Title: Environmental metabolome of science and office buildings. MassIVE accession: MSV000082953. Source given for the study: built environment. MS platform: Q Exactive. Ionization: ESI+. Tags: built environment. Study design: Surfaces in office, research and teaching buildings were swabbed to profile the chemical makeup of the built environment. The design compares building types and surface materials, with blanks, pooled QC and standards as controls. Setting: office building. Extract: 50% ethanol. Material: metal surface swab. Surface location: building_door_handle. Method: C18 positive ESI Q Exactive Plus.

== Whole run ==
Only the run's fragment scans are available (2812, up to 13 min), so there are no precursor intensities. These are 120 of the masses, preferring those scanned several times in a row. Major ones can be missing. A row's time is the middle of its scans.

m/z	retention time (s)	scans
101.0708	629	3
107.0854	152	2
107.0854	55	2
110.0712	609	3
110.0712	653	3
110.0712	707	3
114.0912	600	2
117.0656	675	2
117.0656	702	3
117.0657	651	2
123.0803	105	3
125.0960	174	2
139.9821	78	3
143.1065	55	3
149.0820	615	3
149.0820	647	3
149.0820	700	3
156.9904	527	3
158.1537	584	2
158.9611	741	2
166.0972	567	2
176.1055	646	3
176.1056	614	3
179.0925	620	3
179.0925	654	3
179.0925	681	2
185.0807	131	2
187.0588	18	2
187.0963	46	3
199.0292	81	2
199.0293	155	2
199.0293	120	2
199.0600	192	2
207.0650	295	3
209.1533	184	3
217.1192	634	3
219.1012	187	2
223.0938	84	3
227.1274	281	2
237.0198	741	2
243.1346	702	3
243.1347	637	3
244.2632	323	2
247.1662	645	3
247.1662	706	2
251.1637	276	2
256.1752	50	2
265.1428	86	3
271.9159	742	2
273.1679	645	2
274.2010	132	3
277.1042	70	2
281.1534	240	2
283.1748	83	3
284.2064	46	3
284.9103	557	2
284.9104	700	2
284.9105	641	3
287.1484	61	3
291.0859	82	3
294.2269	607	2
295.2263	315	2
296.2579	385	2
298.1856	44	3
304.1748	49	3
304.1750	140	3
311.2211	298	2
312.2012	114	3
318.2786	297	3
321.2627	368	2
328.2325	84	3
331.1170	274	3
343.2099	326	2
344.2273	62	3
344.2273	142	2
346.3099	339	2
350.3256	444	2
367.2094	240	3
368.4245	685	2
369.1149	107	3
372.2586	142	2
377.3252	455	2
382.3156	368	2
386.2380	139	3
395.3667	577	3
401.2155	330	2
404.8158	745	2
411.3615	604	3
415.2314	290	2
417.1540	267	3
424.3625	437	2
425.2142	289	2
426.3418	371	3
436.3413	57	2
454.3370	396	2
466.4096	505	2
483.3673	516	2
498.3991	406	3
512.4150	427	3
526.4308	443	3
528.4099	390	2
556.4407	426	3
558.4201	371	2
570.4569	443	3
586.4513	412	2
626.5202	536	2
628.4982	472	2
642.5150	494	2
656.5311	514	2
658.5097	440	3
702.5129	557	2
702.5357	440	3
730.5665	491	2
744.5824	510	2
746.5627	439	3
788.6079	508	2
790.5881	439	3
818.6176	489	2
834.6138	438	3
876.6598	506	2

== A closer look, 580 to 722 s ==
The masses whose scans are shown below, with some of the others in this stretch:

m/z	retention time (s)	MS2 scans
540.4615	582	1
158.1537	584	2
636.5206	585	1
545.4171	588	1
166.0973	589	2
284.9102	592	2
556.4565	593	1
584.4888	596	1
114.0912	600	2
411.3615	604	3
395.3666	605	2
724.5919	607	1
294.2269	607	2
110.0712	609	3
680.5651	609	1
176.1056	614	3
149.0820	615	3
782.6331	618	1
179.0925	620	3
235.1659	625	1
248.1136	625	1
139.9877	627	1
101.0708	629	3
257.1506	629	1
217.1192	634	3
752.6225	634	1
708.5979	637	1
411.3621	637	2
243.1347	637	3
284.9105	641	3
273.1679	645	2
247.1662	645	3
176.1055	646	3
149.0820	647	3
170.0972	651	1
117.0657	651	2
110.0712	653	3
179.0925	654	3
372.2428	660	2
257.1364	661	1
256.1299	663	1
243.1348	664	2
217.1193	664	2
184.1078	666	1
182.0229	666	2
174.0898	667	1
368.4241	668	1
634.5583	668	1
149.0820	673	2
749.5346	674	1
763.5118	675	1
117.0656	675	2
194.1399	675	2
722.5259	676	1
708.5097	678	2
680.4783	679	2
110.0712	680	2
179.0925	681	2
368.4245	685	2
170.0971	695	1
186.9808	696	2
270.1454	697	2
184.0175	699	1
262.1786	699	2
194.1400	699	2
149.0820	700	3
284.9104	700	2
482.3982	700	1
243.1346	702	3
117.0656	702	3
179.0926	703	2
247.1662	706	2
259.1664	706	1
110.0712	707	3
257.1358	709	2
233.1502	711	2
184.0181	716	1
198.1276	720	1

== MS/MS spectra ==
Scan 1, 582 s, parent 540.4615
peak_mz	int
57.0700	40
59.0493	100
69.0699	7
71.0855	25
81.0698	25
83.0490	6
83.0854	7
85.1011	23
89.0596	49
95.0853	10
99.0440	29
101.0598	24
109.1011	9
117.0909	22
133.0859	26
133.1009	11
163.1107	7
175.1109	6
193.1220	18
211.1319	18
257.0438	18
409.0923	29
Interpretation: Best ion formula, uncertain: C32H62NO5+. This ion alone may not settle the call.

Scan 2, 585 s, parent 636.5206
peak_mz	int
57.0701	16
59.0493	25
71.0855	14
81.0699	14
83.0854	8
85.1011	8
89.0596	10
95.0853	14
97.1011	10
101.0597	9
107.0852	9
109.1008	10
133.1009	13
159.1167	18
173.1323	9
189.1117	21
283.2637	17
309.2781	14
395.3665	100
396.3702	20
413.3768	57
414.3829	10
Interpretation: Best ion formula, uncertain: C38H70NO6+.

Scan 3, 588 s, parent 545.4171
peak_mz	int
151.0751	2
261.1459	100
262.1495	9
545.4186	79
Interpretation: Best ion formula, uncertain: C32H58NaO5+.

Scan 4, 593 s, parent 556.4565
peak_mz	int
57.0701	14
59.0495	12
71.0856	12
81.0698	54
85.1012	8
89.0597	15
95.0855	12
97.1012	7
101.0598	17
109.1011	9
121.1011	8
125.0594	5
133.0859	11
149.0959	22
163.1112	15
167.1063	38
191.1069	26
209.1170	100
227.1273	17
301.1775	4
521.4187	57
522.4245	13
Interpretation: Neutral losses: H2O + NH3 to 521.4187. C32H62NO6+; most likely C32H58O6 as [M+NH4]+. No structure assigned.

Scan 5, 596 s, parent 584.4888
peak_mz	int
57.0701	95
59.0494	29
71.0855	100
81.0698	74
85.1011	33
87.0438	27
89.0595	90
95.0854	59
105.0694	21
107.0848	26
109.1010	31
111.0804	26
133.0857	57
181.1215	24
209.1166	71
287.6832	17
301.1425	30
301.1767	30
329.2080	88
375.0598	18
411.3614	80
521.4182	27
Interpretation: By mass alone: 95.0854 C7H11+, 89.0595 C4H9O2+, 81.0698 C6H9+, 71.0855 C5H11+, 57.0701 C4H9+.

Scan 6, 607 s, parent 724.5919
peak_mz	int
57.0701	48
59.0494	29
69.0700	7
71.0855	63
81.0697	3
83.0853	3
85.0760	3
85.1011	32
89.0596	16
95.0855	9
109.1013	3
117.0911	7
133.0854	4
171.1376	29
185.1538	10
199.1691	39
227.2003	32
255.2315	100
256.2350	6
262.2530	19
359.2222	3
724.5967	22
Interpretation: By mass alone: 171.1376 C10H19O2+, 85.1011 C6H13+, 71.0855 C5H11+, 59.0494 C3H7O+, 57.0701 C4H9+. Candidate ion formulas, none certain: C39H82NO10+ 0.43.

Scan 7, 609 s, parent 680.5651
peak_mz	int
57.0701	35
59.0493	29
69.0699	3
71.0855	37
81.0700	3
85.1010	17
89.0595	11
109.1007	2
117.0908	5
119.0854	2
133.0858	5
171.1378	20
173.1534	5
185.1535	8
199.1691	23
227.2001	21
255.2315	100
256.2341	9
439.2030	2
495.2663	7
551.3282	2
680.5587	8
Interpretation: By mass alone: 171.1378 C10H19O2+, 85.1010 C6H13+, 71.0855 C5H11+, 59.0493 C3H7O+, 57.0701 C4H9+. Candidate ion formulas, none certain: C37H78NO9+ 0.21.

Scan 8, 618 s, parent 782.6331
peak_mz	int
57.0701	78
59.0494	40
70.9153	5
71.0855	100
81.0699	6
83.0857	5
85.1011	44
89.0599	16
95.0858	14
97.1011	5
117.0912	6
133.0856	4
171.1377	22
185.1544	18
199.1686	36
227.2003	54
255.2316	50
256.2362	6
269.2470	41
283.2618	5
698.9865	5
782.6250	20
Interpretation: By mass alone: 171.1377 C10H19O2+, 85.1011 C6H13+, 71.0855 C5H11+, 59.0494 C3H7O+, 57.0701 C4H9+.

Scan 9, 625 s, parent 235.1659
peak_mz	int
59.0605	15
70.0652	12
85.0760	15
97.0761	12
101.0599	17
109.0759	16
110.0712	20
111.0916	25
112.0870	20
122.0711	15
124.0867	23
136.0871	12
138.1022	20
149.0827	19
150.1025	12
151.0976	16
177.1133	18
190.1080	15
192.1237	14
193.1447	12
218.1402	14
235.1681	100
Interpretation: Neutral losses: NH3 to 218.1402, C2H7N to 190.1080. By mass alone: 138.1022 C7H12N3+, 124.0867 C6H10N3+, 112.0870 C5H10N3+, 110.0712 C5H8N3+, 101.0599 C5H9O2+. Candidate ion formulas, none certain: C11H19N6+ 0.50.

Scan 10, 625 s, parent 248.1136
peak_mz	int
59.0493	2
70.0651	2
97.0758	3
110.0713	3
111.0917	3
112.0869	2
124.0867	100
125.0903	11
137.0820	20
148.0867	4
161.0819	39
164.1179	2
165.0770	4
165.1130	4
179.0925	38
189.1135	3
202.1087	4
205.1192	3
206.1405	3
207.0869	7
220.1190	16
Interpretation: Neutral losses: CO to 220.1190. Best ion formula, uncertain: C11H14N5O2+.

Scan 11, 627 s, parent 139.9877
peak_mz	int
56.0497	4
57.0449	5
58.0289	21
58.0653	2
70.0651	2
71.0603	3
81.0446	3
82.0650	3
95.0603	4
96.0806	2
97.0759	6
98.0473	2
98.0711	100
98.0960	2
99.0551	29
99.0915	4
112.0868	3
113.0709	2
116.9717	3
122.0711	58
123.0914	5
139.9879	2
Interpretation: Unassigned.

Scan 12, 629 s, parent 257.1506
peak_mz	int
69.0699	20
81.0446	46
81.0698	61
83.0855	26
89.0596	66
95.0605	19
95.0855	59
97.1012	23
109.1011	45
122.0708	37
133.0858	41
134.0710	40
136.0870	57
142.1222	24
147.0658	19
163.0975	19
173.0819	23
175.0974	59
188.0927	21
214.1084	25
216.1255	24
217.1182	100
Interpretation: Composition C13H17N6+; not identified further. This ion alone may not settle the call.

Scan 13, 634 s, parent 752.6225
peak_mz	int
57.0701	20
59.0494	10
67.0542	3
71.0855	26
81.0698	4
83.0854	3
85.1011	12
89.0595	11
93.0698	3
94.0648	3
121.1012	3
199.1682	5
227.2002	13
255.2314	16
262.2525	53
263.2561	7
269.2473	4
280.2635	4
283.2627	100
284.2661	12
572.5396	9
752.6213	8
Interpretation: By mass alone: 89.0595 C4H9O2+, 85.1011 C6H13+, 71.0855 C5H11+, 59.0494 C3H7O+, 57.0701 C4H9+. Candidate ion formulas, none certain: C41H86NO10+ 0.14.

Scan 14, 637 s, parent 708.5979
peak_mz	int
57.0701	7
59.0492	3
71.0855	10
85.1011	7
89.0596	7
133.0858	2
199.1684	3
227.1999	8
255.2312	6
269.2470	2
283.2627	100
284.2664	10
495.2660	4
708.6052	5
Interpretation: By mass alone: 89.0596 C4H9O2+, 85.1011 C6H13+, 71.0855 C5H11+, 57.0701 C4H9+. Candidate ion formulas, none certain: C39H82NO9+ 0.76.

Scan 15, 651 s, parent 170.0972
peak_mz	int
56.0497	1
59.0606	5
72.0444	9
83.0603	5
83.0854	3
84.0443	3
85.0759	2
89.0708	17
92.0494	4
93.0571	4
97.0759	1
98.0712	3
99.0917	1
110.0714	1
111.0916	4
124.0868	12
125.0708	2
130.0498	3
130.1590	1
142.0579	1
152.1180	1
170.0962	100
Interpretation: Neutral losses: C6H6 to 92.0494. By mass alone: 92.0494 C6H6N+.

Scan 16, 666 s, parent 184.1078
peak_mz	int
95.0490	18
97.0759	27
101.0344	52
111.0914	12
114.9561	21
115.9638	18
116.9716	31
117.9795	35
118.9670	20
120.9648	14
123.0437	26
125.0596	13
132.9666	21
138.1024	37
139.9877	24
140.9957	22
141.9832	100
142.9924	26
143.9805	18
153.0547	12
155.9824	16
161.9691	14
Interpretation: Neutral losses: CH2O2 to 138.1024. Best ion formula, uncertain: C8H14N3O2+. This ion alone may not settle the call. Some main peaks are unassigned, so the spectrum may be mixed.

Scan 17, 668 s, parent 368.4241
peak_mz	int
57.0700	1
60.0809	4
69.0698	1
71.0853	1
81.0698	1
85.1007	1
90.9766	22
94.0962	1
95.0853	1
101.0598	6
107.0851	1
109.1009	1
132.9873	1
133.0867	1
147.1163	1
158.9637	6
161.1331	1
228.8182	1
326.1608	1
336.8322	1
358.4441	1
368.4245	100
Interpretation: By mass alone: 101.0598 C5H9O2+, 95.0853 C7H11+, 60.0809 C3H10N+, 57.0700 C4H9+.

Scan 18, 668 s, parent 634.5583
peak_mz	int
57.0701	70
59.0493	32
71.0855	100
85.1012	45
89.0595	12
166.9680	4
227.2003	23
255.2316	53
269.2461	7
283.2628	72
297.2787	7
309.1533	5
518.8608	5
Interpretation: By mass alone: 89.0595 C4H9O2+, 85.1012 C6H13+, 71.0855 C5H11+, 59.0493 C3H7O+, 57.0701 C4H9+. Candidate ion formulas, none certain: C40H76NO2S+ 0.09.

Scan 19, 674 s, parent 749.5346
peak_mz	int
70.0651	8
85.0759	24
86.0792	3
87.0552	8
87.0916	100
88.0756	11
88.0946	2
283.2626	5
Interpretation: By mass alone: 88.0756 C4H10NO+, 87.0916 C4H11N2+, 87.0552 C3H7N2O+, 85.0759 C4H9N2+, 70.0651 C4H8N+.

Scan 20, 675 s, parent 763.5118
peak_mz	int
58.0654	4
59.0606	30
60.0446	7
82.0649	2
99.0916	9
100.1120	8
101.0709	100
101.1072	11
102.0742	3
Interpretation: By mass alone: 101.1072 C5H13N2+, 101.0709 C4H9N2O+, 100.1120 C6H14N+, 99.0916 C5H11N2+, 59.0606 C2H7N2+.

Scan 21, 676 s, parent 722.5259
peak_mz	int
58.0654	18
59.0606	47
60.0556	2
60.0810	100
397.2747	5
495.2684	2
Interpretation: By mass alone: 60.0810 C3H10N+, 59.0606 C2H7N2+, 58.0654 C3H8N+.

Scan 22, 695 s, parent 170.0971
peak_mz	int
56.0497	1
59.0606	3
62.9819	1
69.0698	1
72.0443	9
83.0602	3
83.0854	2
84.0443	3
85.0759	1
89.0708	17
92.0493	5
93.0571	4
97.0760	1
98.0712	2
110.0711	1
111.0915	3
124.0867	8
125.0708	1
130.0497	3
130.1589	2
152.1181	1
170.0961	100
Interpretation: Neutral losses: C6H6 to 92.0493. By mass alone: 92.0493 C6H6N+.

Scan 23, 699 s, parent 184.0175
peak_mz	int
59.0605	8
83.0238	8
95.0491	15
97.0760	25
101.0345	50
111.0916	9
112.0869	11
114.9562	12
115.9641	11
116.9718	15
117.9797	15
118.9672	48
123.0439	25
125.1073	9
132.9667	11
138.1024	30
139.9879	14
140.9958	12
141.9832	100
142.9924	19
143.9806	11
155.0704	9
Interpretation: By mass alone: 123.0439 C7H7O2+, 95.0491 C6H7O+, 83.0238 C3H3N2O+.

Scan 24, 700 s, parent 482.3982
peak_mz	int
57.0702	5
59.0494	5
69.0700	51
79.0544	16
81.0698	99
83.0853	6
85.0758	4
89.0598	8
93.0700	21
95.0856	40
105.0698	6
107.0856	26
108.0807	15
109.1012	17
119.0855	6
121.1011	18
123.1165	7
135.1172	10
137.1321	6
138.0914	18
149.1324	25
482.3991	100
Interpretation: By mass alone: 149.1324 C11H17+, 107.0856 C8H11+, 95.0856 C7H11+, 81.0698 C6H9+, 69.0700 C5H9+. Candidate ion formulas, none certain: C32H52NO2+ 0.90.

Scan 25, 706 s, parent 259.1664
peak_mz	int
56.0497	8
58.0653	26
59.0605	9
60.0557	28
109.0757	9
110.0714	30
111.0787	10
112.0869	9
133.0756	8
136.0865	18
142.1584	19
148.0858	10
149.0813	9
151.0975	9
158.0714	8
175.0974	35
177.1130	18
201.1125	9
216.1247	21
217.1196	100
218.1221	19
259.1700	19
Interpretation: Neutral losses: C3H6 to 217.1196. Best ion formula, uncertain: C13H19N6+. This ion alone may not settle the call.

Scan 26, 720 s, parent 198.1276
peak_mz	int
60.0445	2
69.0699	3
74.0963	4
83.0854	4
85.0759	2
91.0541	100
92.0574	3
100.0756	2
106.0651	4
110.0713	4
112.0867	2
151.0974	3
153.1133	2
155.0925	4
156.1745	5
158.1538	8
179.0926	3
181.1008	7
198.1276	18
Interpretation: Composition C14H16N+; not identified further. A better scan would help confirm this.

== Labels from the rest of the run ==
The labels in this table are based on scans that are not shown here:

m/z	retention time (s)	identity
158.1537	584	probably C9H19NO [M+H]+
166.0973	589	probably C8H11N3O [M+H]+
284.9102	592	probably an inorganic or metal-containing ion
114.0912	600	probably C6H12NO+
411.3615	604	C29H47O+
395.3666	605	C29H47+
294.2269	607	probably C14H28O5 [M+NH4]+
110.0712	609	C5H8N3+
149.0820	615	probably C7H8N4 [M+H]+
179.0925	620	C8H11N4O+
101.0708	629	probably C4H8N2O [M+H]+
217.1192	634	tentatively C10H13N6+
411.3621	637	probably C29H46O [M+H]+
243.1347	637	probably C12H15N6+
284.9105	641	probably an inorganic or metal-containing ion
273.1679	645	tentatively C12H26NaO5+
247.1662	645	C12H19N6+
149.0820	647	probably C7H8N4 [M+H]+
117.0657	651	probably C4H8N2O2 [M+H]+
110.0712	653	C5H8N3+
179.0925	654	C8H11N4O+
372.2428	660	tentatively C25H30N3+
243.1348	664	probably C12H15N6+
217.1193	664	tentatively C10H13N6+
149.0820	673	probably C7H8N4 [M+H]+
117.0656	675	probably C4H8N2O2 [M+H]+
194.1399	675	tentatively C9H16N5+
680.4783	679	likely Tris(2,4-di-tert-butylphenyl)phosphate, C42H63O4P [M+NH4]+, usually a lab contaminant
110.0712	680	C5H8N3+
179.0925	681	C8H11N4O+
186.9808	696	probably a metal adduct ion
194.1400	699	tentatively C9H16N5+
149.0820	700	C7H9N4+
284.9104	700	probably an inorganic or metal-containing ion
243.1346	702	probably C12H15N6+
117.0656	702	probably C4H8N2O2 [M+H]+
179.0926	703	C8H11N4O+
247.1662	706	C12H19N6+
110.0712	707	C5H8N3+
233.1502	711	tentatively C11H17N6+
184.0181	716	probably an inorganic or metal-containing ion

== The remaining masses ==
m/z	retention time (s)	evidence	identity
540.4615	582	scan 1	tentatively C32H62NO5+
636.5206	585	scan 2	tentatively C38H70NO6+
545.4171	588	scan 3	tentatively C32H58NaO5+
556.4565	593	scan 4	probably C32H58O6 [M+NH4]+
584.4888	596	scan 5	no label
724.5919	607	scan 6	no label
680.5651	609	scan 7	no label
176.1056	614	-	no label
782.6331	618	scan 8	no label
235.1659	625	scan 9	no label
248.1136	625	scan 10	tentatively C11H14N5O2+
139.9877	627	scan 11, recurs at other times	no label (perhaps background, or a peak's tail)
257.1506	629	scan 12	probably C13H17N6+
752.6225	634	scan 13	no label
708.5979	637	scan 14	no label
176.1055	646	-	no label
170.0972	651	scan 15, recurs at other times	no label (perhaps background, or a peak's tail)
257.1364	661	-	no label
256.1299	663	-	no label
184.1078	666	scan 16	tentatively C8H14N3O2+ (the spectrum may be mixed)
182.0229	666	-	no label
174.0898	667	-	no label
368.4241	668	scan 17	no label
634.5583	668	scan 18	no label
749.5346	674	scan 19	no label
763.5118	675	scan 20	no label
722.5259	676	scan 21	no label
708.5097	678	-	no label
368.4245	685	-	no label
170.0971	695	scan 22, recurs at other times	no label (perhaps background, or a peak's tail)
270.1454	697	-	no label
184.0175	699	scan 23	no label
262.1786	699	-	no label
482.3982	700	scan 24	no label
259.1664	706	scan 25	tentatively C13H19N6+
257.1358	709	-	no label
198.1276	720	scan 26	probably C14H16N+